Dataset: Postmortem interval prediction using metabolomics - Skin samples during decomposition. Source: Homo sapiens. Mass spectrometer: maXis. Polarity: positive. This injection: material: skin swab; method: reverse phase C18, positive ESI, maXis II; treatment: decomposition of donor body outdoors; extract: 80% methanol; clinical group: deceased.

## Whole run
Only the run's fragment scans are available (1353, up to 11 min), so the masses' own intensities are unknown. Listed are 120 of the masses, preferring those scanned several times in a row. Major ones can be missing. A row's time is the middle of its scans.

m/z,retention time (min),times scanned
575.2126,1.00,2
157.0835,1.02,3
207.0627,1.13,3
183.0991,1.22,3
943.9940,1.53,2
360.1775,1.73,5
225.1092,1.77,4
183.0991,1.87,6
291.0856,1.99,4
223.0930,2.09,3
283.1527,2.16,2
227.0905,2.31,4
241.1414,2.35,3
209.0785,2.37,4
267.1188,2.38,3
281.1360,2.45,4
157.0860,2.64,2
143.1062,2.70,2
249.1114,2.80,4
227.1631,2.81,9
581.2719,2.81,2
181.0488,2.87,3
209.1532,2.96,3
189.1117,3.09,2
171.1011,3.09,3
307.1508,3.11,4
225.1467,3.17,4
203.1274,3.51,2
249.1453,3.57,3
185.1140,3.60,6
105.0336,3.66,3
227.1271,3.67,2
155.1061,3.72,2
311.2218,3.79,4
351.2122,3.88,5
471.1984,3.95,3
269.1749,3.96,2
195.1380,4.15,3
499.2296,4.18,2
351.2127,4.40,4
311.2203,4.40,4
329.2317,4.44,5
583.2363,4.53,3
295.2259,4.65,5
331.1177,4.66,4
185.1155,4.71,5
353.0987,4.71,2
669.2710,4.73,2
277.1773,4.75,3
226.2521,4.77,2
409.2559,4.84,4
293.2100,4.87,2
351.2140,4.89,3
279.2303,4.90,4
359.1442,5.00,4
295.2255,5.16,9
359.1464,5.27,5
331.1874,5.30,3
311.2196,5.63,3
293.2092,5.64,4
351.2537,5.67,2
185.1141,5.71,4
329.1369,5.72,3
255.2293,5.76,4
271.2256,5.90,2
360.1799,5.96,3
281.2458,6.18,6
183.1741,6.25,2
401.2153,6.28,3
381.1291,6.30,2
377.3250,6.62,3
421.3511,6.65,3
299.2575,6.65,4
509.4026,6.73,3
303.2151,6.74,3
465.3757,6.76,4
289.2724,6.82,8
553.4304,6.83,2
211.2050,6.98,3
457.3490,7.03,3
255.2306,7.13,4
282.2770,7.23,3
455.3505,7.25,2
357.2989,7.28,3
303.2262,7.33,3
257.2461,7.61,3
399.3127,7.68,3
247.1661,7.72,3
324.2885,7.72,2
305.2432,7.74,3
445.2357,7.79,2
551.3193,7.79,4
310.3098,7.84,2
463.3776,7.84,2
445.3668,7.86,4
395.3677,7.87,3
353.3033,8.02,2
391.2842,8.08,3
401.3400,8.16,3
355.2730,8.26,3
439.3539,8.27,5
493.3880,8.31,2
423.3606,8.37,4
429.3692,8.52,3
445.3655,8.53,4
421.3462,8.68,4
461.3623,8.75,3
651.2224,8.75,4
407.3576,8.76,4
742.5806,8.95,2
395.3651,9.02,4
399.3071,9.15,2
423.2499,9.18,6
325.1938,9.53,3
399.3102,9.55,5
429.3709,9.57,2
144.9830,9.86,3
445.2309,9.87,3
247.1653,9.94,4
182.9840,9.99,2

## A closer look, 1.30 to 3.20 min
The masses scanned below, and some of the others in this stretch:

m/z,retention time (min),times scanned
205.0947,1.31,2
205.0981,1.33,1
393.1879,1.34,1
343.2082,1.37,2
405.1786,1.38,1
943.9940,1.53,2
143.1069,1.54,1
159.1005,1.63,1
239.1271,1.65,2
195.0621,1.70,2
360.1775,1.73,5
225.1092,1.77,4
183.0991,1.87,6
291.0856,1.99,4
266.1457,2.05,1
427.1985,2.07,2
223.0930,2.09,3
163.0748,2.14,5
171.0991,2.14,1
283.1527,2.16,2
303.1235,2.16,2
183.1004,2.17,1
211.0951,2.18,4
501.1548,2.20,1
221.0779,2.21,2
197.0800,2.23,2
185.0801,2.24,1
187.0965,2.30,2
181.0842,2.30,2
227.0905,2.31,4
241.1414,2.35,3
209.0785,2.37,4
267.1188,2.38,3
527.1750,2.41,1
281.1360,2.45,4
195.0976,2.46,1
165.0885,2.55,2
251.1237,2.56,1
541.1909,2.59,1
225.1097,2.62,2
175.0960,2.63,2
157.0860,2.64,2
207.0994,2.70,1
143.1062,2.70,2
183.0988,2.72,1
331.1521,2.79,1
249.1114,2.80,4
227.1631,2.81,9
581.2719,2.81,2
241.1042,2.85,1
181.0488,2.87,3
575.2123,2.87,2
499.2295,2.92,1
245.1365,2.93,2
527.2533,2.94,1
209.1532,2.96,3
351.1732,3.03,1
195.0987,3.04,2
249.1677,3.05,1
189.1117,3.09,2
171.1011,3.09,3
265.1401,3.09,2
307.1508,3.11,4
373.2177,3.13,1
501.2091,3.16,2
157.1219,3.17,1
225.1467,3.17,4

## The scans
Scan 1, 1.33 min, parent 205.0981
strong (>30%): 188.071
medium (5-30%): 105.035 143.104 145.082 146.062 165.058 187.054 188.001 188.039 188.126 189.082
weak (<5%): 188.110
[M+H]+ of C11H12N2O2; best candidate, uncertain: Tryptophan, NC(Cc1c[nH]c2ccccc12)C(=O)O. This scan alone may not settle the call.
Possible structures for C11H12N2O2 [M+H]+ (probability): Tryptophan, NC(Cc1c[nH]c2ccccc12)C(=O)O: 70%; 2-(1H-indol-3-ylmethylamino)acetic acid, O=C(O)CNCc1c[nH]c2ccccc12: 4%; other: 26%
Peak formulas, by exact mass: 105.035 C7H5O+; 146.062 C9H8NO+ (loss of C2H5NO); 188.071 C11H10NO2+ (loss of NH3)

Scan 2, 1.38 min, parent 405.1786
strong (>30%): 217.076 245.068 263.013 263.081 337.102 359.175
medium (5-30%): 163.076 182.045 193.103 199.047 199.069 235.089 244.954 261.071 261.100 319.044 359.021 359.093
Neutral losses: CH2O2 to 359.175. Candidate ion formulas, none certain: C24H25N2O4+ 0.63. If right, neutral C24H24N2O4, [M+H]+. Assuming C24H25N2O4+: fragments: 359.175 C23H23N2O2+, 263.081 C16H11N2O2+, 235.089 C15H11N2O+, 217.076 C15H9N2+, 199.069 C8H11N2O4+, 193.103 C15H13+, 182.045 C8H8NO4+, 163.076 C10H11O2+. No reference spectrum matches.

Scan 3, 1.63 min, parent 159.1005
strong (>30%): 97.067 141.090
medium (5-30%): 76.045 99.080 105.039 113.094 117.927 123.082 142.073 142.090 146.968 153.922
Best ion formula, uncertain: C8H15O3+. This scan alone may not settle the call.

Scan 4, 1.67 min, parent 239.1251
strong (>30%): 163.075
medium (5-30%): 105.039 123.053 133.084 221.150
C13H19O4+; most likely C13H18O4 as [M+H]+. No structure assigned. This scan alone may not settle the call.
Possible structures for C13H18O4 [M+H]+ (probability): 1-(2-hydroxypropoxy)propan-2-yl benzoate, CC(O)COCC(C)OC(=O)c1ccccc1: 29%; 1-(1-hydroxypropan-2-yloxy)propan-2-yl benzoate, CC(CO)OCC(C)OC(=O)c1ccccc1: 6%; other: 65%
Peak formulas, by exact mass: 163.075 C10H11O2+ (loss of C3H8O2)

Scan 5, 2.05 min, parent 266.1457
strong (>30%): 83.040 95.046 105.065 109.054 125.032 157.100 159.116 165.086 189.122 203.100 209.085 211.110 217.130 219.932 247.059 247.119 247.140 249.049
Fragments with one fitting formula: 105.065 C3H9N2O2+. No confident formula. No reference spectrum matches.

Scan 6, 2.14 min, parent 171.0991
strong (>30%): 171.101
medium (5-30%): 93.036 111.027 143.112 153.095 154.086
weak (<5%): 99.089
Best ion formula, uncertain: C9H15O3+. This scan alone may not settle the call.

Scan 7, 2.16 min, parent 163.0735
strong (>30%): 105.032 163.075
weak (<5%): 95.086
Ion formula C10H11O2+; adduct and structure open. This scan alone may not settle the call.
Possible structures (probability): Allyl benzoate, C=CCOC(=O)c1ccccc1 as [M+H]+: 30%; Benzoylacetone, CC(=O)CC(=O)c1ccccc1 as [M+H]+: 9%; 3-hydroxypropyl benzoate, O=C(OCCCO)c1ccccc1 as [M+H-H2O]+: 5%; other: 56%
Peak formulas, by exact mass: 105.032 C7H5O+ (loss of C3H6O); 163.075 C10H11O2+ precursor

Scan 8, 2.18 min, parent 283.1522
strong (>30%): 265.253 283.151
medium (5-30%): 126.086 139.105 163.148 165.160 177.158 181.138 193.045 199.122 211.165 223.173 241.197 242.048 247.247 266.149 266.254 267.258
Best ion formula, uncertain: C15H23O5+. This scan alone may not settle the call. Much of the strong signal is not assigned to this ion.

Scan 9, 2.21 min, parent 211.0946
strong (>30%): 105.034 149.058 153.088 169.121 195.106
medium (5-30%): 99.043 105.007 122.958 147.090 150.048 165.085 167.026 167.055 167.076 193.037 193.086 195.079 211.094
Ion formula C11H15O4+; adduct and structure open. This scan alone may not settle the call. Much of the strong signal is not assigned to this ion.

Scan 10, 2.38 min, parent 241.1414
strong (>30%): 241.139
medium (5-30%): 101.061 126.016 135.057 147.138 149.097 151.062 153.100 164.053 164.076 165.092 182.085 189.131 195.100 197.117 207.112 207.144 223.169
Neutral losses: C2H6O to 195.100. Fragments with one fitting formula: 147.138 C8H19O2+. No confident formula. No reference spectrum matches.

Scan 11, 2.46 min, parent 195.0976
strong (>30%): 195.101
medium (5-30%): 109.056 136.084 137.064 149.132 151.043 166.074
Best ion formula, uncertain: C9H16NaO3+. This scan alone may not settle the call.

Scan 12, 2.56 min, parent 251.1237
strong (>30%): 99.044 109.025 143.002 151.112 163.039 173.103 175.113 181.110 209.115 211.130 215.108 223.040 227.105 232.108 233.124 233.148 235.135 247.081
Best ion formula, uncertain: C12H20NaO4+. This ion alone may not settle the call.

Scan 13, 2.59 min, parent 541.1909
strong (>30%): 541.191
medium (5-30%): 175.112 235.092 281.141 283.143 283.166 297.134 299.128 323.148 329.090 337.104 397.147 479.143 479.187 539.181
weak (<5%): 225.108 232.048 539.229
Best ion formula, uncertain: C23H34NaO13+. This ion alone may not settle the call.
Peak formulas, by exact mass: 175.112 C12H15O+; 225.108 C10H18NaO4+; 235.092 C11H16NaO4+; 281.141 C15H21O5+; 283.166 C17H24NaO2+; 297.134 C15H21O6+; 299.128 C16H20NaO4+; 329.090 C14H17O9+; 337.104 C20H17O5+; 479.187 C22H32NaO10+ (loss of CH2O3); 541.191 C23H34NaO13+ precursor

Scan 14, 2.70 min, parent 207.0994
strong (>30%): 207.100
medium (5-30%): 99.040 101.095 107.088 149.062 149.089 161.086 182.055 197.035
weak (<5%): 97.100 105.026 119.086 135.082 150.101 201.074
Best ion formula, uncertain: C10H16NaO3+. This scan alone may not settle the call.

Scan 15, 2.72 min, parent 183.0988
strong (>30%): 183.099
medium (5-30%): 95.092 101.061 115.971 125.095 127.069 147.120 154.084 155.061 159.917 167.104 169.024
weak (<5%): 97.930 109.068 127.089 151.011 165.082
Ion formula C8H16NaO3+; adduct and structure open. This ion alone may not settle the call.

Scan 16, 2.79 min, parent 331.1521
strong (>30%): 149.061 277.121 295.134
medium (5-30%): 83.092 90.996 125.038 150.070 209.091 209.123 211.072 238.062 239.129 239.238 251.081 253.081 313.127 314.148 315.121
Best ion formula, uncertain: C19H23O5+.
Peak formulas, by exact mass: 149.061 C9H9O2+; 239.129 C13H19O4+ (loss of C6H4O); 277.121 C19H17O2+ (loss of 3 H2O); 295.134 C19H19O3+ (loss of 2 H2O); 315.121 C18H19O5+ (loss of CH4)

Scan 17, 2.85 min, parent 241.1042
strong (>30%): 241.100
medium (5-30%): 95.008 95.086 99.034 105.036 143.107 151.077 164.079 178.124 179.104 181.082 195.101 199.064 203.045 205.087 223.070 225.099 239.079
Neutral losses: CH2O2 to 195.101. Fragments with one fitting formula: 95.086 C7H11+. No confident formula. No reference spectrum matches.

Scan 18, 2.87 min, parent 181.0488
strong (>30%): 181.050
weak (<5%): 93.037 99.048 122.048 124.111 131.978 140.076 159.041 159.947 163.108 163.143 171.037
Best ion formula, uncertain: C9H9O4+. This scan alone may not settle the call.

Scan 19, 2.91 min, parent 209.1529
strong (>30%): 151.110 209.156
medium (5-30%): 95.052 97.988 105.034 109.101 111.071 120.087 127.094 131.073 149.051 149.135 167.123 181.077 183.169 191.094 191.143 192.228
Best ion formula, uncertain: C13H21O2+.

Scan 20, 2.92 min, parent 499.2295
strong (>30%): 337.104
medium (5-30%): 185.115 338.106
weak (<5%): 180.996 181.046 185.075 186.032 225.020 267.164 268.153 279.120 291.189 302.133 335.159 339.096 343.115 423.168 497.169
C26H36NaO8+; most likely C13H18O4 as [2M+Na]+. No structure assigned. This ion alone may not settle the call.
Peak formulas, by exact mass: 337.104 C18H18NaO5+

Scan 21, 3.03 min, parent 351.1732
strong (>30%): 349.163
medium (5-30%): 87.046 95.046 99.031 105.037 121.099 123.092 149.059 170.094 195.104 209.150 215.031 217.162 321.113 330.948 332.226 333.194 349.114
Fragments with one fitting formula: 87.046 C4H7O2+. No confident formula. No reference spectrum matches.

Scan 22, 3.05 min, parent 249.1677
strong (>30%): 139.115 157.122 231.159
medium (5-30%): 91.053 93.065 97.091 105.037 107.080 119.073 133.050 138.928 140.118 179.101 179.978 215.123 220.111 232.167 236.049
Probably MG 9:0;O, C12H24O5, as [M+H]+.
Peak formulas, by exact mass: 91.053 C7H7+; 133.050 C5H9O4+; 157.122 C9H17O2+ (loss of C3H8O3); 231.159 C12H23O4+ (loss of H2O)

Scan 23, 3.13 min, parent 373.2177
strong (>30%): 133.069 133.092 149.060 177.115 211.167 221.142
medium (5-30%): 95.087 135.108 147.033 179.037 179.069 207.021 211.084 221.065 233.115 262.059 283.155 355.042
Best ion formula, uncertain: C19H33O7+. This scan alone may not settle the call. Much of the strong signal is not assigned to this ion.

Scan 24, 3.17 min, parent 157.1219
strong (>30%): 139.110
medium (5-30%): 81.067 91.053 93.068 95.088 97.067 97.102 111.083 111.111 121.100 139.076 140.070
Ion formula C9H17O2+; adduct and structure open. This scan alone may not settle the call.

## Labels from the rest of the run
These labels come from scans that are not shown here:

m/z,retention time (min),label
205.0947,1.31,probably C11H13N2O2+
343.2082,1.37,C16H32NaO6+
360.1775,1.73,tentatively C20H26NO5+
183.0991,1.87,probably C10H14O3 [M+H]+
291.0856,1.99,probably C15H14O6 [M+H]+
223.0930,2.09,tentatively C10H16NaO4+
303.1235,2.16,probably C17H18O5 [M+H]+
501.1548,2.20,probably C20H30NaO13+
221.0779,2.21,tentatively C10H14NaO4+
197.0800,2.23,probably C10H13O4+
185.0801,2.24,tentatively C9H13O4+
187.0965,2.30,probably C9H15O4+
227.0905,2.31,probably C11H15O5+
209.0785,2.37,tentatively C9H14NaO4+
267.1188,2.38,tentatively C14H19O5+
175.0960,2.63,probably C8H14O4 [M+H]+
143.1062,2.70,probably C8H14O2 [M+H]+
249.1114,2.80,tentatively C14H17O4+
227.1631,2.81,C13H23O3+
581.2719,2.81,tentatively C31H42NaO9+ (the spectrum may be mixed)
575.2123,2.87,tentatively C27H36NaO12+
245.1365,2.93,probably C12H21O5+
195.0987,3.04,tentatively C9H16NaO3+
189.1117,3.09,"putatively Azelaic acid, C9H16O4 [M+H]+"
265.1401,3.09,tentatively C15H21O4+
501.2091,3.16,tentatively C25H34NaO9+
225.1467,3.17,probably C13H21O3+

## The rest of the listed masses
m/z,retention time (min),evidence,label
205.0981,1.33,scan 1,"tentatively Tryptophan, C11H12N2O2 [M+H]+"
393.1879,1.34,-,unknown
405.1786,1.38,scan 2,unknown
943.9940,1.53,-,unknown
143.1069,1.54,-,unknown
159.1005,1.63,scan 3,tentatively C8H15O3+
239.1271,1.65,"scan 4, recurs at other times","probably C13H18O4 [M+H]+ (perhaps background, or a peak's tail)"
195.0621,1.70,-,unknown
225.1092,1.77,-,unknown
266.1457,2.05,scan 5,unknown
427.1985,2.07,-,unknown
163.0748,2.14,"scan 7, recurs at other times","probably C10H11O2+ (perhaps background, or a peak's tail)"
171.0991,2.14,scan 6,tentatively C9H15O3+
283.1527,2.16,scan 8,tentatively C15H23O5+ (the spectrum may be mixed)
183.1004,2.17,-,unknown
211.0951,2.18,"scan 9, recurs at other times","probably C11H15O4+ (the spectrum may be mixed) (perhaps background, or a peak's tail)"
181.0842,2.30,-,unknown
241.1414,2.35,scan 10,unknown
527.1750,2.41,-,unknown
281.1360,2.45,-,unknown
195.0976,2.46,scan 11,tentatively C9H16NaO3+
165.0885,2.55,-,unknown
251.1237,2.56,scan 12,tentatively C12H20NaO4+
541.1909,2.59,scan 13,tentatively C23H34NaO13+
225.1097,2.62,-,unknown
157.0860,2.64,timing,probably [M+H-H2O]+ of the molecule that gives 175.0960 (C8H14O4)
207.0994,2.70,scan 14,tentatively C10H16NaO3+
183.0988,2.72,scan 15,probably C8H16NaO3+
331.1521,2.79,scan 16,tentatively C19H23O5+
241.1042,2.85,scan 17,unknown
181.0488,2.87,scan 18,tentatively C9H9O4+
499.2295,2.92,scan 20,probably C13H18O4 [2M+Na]+
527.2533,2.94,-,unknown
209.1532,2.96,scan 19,tentatively C13H21O2+
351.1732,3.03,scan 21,unknown
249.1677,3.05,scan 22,"likely MG 9:0;O, C12H24O5 [M+H]+"
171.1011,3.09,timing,probably [M+H-H2O]+ of the molecule that gives 189.1117 (putatively Azelaic acid)
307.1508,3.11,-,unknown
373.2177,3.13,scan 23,tentatively C19H33O7+ (the spectrum may be mixed)
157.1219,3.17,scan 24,probably C9H17O2+

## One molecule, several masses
- At 2.63 min, 2 masses probably come from one molecule, C8H14O4: 175.0960 [M+H]+ and 157.0860 [M+H-H2O]+.
- At 3.09 min, 2 masses probably come from one molecule, putatively Azelaic acid (C9H16O4): 189.1117 [M+H]+ and 171.1011 [M+H-H2O]+.